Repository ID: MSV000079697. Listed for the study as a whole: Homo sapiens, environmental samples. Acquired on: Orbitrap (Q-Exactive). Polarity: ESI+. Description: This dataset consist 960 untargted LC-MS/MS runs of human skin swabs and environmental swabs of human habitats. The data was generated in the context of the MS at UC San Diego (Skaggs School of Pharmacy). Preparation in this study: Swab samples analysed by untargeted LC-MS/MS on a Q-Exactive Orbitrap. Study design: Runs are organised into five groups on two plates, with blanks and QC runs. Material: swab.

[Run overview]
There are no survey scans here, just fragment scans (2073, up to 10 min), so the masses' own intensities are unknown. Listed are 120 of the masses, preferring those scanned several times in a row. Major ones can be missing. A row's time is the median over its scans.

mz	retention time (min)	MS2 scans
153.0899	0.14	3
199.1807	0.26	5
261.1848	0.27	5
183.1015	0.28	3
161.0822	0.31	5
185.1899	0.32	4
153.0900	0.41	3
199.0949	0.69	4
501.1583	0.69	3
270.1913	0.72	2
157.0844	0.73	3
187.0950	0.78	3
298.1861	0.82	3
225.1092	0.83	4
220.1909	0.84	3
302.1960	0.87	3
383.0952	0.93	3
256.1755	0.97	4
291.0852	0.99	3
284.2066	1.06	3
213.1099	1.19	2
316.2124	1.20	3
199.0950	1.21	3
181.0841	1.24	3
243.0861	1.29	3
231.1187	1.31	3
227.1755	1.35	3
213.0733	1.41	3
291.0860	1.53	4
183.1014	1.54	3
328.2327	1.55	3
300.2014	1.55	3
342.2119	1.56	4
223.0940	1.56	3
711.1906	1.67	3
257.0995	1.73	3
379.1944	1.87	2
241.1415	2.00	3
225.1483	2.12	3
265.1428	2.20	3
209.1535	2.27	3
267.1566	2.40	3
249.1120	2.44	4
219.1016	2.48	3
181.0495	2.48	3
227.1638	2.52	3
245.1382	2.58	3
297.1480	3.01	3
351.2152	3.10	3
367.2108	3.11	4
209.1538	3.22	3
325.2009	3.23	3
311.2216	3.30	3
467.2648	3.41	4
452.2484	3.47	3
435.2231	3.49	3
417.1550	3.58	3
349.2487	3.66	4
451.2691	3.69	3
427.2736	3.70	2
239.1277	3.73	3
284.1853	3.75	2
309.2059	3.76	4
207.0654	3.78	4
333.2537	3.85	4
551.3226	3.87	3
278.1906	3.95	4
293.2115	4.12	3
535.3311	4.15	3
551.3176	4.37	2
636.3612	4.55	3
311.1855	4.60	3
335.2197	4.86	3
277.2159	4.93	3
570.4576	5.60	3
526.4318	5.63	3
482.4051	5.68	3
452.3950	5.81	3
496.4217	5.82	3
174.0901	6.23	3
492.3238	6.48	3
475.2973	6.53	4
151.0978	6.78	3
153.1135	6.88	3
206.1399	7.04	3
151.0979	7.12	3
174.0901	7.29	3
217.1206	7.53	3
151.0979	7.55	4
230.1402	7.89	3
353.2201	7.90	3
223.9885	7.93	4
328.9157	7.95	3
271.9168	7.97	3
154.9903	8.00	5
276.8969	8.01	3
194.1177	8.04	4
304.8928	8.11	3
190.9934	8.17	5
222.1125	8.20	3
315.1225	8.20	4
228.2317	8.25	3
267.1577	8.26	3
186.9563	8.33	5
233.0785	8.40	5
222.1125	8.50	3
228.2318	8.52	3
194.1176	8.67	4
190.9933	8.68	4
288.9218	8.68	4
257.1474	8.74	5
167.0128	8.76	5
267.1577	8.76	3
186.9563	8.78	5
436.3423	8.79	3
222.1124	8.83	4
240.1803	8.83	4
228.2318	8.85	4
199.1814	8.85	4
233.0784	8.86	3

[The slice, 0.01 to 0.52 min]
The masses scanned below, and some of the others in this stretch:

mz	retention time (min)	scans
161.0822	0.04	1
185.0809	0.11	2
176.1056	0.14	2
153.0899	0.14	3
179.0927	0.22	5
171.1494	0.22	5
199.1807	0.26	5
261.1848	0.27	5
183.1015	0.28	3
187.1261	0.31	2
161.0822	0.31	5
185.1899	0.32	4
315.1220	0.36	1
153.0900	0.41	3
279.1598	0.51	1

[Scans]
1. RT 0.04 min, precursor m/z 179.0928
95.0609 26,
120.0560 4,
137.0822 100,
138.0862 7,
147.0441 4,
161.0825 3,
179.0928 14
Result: The ion is C8H11N4O+.
Peaks:
179.0928: C8H11N4O+ (precursor)
137.0822: C6H9N4+ (C2H2O lost)
95.0609: C5H7N2+ (C3H4N2O lost)

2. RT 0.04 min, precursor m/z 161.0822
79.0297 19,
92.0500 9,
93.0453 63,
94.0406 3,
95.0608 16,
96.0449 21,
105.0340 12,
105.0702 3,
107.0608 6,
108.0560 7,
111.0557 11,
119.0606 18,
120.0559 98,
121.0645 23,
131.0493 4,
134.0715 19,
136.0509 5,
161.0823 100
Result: The ion is C8H9N4+.
Peaks:
161.0823: C8H9N4+ (precursor)
134.0715: C7H8N3+ (HCN lost)
121.0645: C6H7N3+•
120.0559: C6H6N3+ (C2H3N lost)
119.0606: C7H7N2+ (CH2N2 lost)
108.0560: C5H6N3+ (C3H3N lost)
107.0608: C6H7N2+ (C2H2N2 lost)
95.0608: C5H7N2+ (C3H2N2 lost)
93.0453: C5H5N2+ (C3H4N2 lost)
92.0500: C6H6N+ (C2H3N3 lost)
79.0297: C4H3N2+ (C4H6N2 lost)

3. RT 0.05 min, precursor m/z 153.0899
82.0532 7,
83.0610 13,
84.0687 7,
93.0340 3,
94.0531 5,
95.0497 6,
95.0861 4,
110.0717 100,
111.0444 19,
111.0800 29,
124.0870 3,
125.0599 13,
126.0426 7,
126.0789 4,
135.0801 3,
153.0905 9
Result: Likely formula C9H12O2 ([M+H]+, ion C9H13O2+).

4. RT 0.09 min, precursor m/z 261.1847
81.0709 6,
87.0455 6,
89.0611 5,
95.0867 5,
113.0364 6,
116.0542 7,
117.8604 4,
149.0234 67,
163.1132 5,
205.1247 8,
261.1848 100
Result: Tentative composition C17H25O2+. This scan alone may not settle the call.

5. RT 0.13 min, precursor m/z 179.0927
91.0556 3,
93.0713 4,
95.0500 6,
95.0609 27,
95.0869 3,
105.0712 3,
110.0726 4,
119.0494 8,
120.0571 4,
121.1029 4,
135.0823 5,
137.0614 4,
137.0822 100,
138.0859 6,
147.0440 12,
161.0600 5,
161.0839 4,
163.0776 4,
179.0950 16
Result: Tentative composition C8H11N4O+. This scan alone may not settle the call.
Peaks:
179.0950: C8H11N4O+ (precursor)
137.0822: C6H9N4+ (C2H2O lost)
95.0609: C5H7N2+ (C3H4N2O lost)
95.0500: C6H7O+ (C2H4N4 lost)

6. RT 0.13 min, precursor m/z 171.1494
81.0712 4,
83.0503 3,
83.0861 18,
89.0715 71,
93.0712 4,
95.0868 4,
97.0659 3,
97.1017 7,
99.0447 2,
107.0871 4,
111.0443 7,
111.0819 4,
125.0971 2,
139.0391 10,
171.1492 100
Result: Likely formula C9H18N2O ([M+H]+, ion C9H19N2O+).
Structure candidates for C9H18N2O [M+H]+, most likely first:
3-Cyclohexyl-1,1-dimethylurea, CN(C)C(=O)NC1CCCCC1, p=0.25
1-Cyclohexyl-3-ethylurea, CCNC(=O)NC1CCCCC1, p=0.05
something else, p=0.70
Peaks:
171.1492: C9H19N2O+ (precursor)
97.1017: C7H13+ (C2H6N2O lost)
97.0659: C6H9O+ (C3H10N2 lost)
89.0715: C3H9N2O+ (C6H10 lost)
83.0861: C6H11+ (C3H8N2O lost)

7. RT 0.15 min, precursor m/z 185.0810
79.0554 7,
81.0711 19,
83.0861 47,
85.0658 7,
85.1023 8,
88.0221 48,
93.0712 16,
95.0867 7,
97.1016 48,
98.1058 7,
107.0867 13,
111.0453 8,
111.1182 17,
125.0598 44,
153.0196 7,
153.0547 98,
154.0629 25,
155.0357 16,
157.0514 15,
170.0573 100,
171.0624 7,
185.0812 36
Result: Likely formula C9H12O4 ([M+H]+, ion C9H13O4+). Class: Phenols.
Peaks:
185.0812: C9H13O4+ (precursor)
170.0573: C8H10O4+•
154.0629: C8H10O3+•
153.0547: C8H9O3+ (CH4O lost)
125.0598: C7H9O2+ (C2H4O2 lost)
97.1016: C7H13+ (C2O4 lost)
85.0658: C5H9O+
83.0861: C6H11+

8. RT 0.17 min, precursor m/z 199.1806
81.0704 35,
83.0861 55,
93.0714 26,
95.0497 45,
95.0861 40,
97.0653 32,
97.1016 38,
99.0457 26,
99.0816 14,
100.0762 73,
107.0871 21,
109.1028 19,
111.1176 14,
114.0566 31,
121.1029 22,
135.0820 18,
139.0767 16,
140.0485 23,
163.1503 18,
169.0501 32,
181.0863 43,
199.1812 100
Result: Tentative composition C11H23N2O+. This ion alone may not settle the call.
Peaks:
199.1812: C11H23N2O+ (precursor)
111.1176: C8H15+ (C3H8N2O lost)
100.0762: C5H10NO+ (C6H13N lost)
99.0816: C6H11O+
97.1016: C7H13+
97.0653: C6H9O+
95.0861: C7H11+
95.0497: C6H7O+
83.0861: C6H11+
81.0704: C6H9+

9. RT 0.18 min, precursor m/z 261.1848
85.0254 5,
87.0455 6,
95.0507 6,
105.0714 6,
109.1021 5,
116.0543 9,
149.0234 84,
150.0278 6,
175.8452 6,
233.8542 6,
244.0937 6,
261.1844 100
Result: Tentative composition C17H25O2+. This scan alone may not settle the call.

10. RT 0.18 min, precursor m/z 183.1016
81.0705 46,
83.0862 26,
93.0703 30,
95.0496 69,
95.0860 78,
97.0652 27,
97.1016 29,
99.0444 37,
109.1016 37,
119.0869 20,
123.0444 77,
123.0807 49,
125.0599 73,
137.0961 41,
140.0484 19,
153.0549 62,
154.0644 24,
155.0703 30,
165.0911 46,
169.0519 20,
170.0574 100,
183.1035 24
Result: Likely formula C10H14O3 ([M+H]+, ion C10H15O3+).
Peaks:
183.1035: C10H15O3+ (precursor)
165.0911: C10H13O2+ (H2O lost)
155.0703: C8H11O3+ (C2H4 lost)
153.0549: C8H9O3+ (C2H6 lost)
137.0961: C9H13O+ (CH2O2 lost)
125.0599: C7H9O2+ (C3H6O lost)
123.0807: C8H11O+ (C2H4O2 lost)
123.0444: C7H7O2+ (C3H8O lost)
109.1016: C8H13+ (C2H2O3 lost)
99.0444: C5H7O2+ (C5H8O lost)
97.1016: C7H13+ (C3H2O3 lost)
97.0652: C6H9O+ (C4H6O2 lost)
95.0860: C7H11+ (C3H4O3 lost)
95.0496: C6H7O+ (C4H8O2 lost)
93.0703: C7H9+ (C3H6O3 lost)
83.0862: C6H11+
81.0705: C6H9+

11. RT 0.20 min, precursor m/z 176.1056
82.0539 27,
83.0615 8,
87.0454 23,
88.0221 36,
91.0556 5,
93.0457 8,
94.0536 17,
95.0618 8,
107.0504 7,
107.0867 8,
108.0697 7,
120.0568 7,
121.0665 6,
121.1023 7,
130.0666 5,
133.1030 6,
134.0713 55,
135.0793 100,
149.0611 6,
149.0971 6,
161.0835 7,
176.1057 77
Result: Fragments with one fitting formula: 134.0713 C7H8N3+.

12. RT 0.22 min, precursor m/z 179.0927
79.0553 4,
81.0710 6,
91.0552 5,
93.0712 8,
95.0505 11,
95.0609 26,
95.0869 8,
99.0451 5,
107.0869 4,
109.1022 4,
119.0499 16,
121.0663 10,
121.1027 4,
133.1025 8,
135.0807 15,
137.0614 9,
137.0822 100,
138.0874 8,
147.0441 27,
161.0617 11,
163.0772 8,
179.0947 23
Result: Tentative composition C8H11N4O+. This scan alone may not settle the call.
Peaks:
179.0947: C8H11N4O+ (precursor)
137.0822: C6H9N4+ (C2H2O lost)
95.0609: C5H7N2+ (C3H4N2O lost)
81.0710: C6H9+ (C2H2N4O lost)

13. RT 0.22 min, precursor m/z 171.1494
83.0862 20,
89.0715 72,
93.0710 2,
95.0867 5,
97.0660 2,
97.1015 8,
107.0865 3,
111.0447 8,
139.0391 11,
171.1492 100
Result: Likely formula C9H18N2O ([M+H]+, ion C9H19N2O+).
Structure candidates for C9H18N2O [M+H]+, most likely first:
3-Cyclohexyl-1,1-dimethylurea, CN(C)C(=O)NC1CCCCC1, p=0.25
1-Cyclohexyl-3-ethylurea, CCNC(=O)NC1CCCCC1, p=0.05
something else, p=0.70
Peaks:
171.1492: C9H19N2O+ (precursor)
107.0865: C8H11+
97.1015: C7H13+ (C2H6N2O lost)
89.0715: C3H9N2O+ (C6H10 lost)
83.0862: C6H11+ (C3H8N2O lost)

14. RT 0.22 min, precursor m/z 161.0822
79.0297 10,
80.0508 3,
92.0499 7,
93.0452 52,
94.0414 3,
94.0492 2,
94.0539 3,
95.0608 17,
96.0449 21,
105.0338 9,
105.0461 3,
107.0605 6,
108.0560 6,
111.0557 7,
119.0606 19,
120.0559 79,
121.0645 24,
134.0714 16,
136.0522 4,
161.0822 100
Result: The ion is C8H9N4+.
Peaks:
161.0822: C8H9N4+ (precursor)
134.0714: C7H8N3+ (HCN lost)
121.0645: C6H7N3+•
120.0559: C6H6N3+ (C2H3N lost)
119.0606: C7H7N2+ (CH2N2 lost)
108.0560: C5H6N3+ (C3H3N lost)
107.0605: C6H7N2+ (C2H2N2 lost)
95.0608: C5H7N2+ (C3H2N2 lost)
93.0452: C5H5N2+ (C3H4N2 lost)
92.0499: C6H6N+ (C2H3N3 lost)
79.0297: C4H3N2+ (C4H6N2 lost)

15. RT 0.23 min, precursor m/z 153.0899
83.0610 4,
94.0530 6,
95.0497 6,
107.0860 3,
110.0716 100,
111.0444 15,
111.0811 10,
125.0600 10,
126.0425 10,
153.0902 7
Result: Likely formula C9H12O2 ([M+H]+, ion C9H13O2+).

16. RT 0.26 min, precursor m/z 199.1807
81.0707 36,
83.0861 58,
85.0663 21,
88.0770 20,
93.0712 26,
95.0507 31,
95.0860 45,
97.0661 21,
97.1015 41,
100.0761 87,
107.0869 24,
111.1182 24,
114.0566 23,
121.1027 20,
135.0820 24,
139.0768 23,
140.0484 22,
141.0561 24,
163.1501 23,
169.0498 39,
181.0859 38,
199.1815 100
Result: Tentative composition C11H23N2O+. This ion alone may not settle the call.

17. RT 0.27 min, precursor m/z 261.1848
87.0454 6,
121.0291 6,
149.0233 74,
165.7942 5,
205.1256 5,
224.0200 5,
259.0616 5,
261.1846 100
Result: Tentative composition C17H25O2+. This scan alone may not settle the call.

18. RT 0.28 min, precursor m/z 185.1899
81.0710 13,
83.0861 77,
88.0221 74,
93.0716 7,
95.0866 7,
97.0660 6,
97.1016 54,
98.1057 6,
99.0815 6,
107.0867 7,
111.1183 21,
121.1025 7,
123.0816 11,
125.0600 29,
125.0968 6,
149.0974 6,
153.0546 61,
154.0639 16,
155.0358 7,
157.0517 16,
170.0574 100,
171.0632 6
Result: Likely formula C12H24O ([M+H]+, ion C12H25O+). Much of the strong signal is not assigned to this ion.

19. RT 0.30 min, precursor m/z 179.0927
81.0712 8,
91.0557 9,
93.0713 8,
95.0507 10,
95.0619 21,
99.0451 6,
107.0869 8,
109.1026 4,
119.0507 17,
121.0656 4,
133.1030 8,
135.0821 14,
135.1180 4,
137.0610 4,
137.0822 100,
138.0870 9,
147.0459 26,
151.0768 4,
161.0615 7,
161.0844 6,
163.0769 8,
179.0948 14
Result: Tentative composition C8H11N4O+. This scan alone may not settle the call.
Peaks:
179.0948: C8H11N4O+ (precursor)
137.0822: C6H9N4+ (C2H2O lost)

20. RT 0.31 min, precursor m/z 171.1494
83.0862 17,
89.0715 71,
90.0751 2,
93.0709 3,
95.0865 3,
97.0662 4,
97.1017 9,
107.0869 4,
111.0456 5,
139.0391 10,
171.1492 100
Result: Likely formula C9H18N2O ([M+H]+, ion C9H19N2O+).
Structure candidates for C9H18N2O [M+H]+, most likely first:
3-Cyclohexyl-1,1-dimethylurea, CN(C)C(=O)NC1CCCCC1, p=0.25
1-Cyclohexyl-3-ethylurea, CCNC(=O)NC1CCCCC1, p=0.05
something else, p=0.70
Peaks:
171.1492: C9H19N2O+ (precursor)
97.1017: C7H13+ (C2H6N2O lost)
95.0865: C7H11+ (C2H8N2O lost)
93.0709: C7H9+
89.0715: C3H9N2O+ (C6H10 lost)
83.0862: C6H11+ (C3H8N2O lost)

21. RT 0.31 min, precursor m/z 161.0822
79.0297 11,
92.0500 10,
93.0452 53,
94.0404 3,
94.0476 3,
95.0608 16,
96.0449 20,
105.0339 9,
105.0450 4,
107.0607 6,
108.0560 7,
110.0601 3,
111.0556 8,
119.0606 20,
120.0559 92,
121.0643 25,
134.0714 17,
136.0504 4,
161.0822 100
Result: The ion is C8H9N4+.
Peaks:
161.0822: C8H9N4+ (precursor)
134.0714: C7H8N3+ (HCN lost)
121.0643: C6H7N3+•
120.0559: C6H6N3+ (C2H3N lost)
119.0606: C7H7N2+ (CH2N2 lost)
108.0560: C5H6N3+ (C3H3N lost)
107.0607: C6H7N2+ (C2H2N2 lost)
105.0450: C6H5N2+ (C2H4N2 lost)
95.0608: C5H7N2+ (C3H2N2 lost)
93.0452: C5H5N2+ (C3H4N2 lost)
92.0500: C6H6N+ (C2H3N3 lost)
79.0297: C4H3N2+ (C4H6N2 lost)

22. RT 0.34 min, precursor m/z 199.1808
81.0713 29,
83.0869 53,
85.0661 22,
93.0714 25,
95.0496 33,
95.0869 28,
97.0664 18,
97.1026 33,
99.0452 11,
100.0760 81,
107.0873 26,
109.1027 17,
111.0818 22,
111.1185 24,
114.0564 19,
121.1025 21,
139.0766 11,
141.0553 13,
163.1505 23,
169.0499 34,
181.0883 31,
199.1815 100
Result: Tentative composition C11H23N2O+. This ion alone may not settle the call.

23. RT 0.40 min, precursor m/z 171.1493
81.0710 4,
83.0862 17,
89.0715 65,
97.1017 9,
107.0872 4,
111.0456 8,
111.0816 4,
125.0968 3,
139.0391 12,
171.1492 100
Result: Likely formula C9H18N2O ([M+H]+, ion C9H19N2O+).
Structure candidates for C9H18N2O [M+H]+, most likely first:
3-Cyclohexyl-1,1-dimethylurea, CN(C)C(=O)NC1CCCCC1, p=0.25
1-Cyclohexyl-3-ethylurea, CCNC(=O)NC1CCCCC1, p=0.05
something else, p=0.70
Peaks:
171.1492: C9H19N2O+ (precursor)
125.0968: C8H13O+ (CH6N2 lost)
97.1017: C7H13+ (C2H6N2O lost)
89.0715: C3H9N2O+ (C6H10 lost)
83.0862: C6H11+ (C3H8N2O lost)

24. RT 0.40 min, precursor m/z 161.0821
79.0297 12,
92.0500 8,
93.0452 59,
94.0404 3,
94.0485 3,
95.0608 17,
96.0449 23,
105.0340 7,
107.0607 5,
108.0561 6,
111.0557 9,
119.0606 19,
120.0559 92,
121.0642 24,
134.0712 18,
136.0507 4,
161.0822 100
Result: The ion is C8H9N4+.
Peaks:
161.0822: C8H9N4+ (precursor)
134.0712: C7H8N3+ (HCN lost)
121.0642: C6H7N3+•
120.0559: C6H6N3+ (C2H3N lost)
119.0606: C7H7N2+ (CH2N2 lost)
108.0561: C5H6N3+ (C3H3N lost)
107.0607: C6H7N2+ (C2H2N2 lost)
95.0608: C5H7N2+ (C3H2N2 lost)
93.0452: C5H5N2+ (C3H4N2 lost)
92.0500: C6H6N+ (C2H3N3 lost)
79.0297: C4H3N2+ (C4H6N2 lost)

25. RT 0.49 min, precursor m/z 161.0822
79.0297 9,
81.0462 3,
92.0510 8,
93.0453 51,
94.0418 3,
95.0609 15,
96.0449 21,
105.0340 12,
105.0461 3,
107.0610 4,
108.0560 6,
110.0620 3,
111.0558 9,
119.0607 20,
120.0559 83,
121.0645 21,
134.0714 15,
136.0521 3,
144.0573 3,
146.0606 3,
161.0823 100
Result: The ion is C8H9N4+.
Peaks:
161.0823: C8H9N4+ (precursor)
134.0714: C7H8N3+ (HCN lost)
121.0645: C6H7N3+•
120.0559: C6H6N3+ (C2H3N lost)
119.0607: C7H7N2+ (CH2N2 lost)
108.0560: C5H6N3+ (C3H3N lost)
107.0610: C6H7N2+ (C2H2N2 lost)
95.0609: C5H7N2+ (C3H2N2 lost)
93.0453: C5H5N2+ (C3H4N2 lost)
79.0297: C4H3N2+ (C4H6N2 lost)

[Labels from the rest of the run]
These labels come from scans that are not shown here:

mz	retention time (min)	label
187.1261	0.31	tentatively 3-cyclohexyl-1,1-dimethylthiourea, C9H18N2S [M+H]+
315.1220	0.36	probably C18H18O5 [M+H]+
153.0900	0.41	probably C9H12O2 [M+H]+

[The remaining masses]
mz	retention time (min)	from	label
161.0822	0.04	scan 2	C8H9N4+
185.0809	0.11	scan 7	probably C9H12O4 [M+H]+
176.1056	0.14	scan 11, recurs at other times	unassigned (perhaps background, or a peak's tail)
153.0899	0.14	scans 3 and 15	probably C9H12O2 [M+H]+
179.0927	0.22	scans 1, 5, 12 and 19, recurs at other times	C8H11N4O+ (perhaps background, or a peak's tail)
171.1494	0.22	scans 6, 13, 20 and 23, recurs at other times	probably C9H18N2O [M+H]+ (perhaps background, or a peak's tail)
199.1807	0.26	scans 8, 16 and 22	tentatively C11H23N2O+
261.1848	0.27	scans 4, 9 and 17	tentatively C17H25O2+
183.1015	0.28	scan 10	probably C10H14O3 [M+H]+
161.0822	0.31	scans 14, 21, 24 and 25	C8H9N4+
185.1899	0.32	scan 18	probably C12H24O [M+H]+ (the spectrum may be mixed)
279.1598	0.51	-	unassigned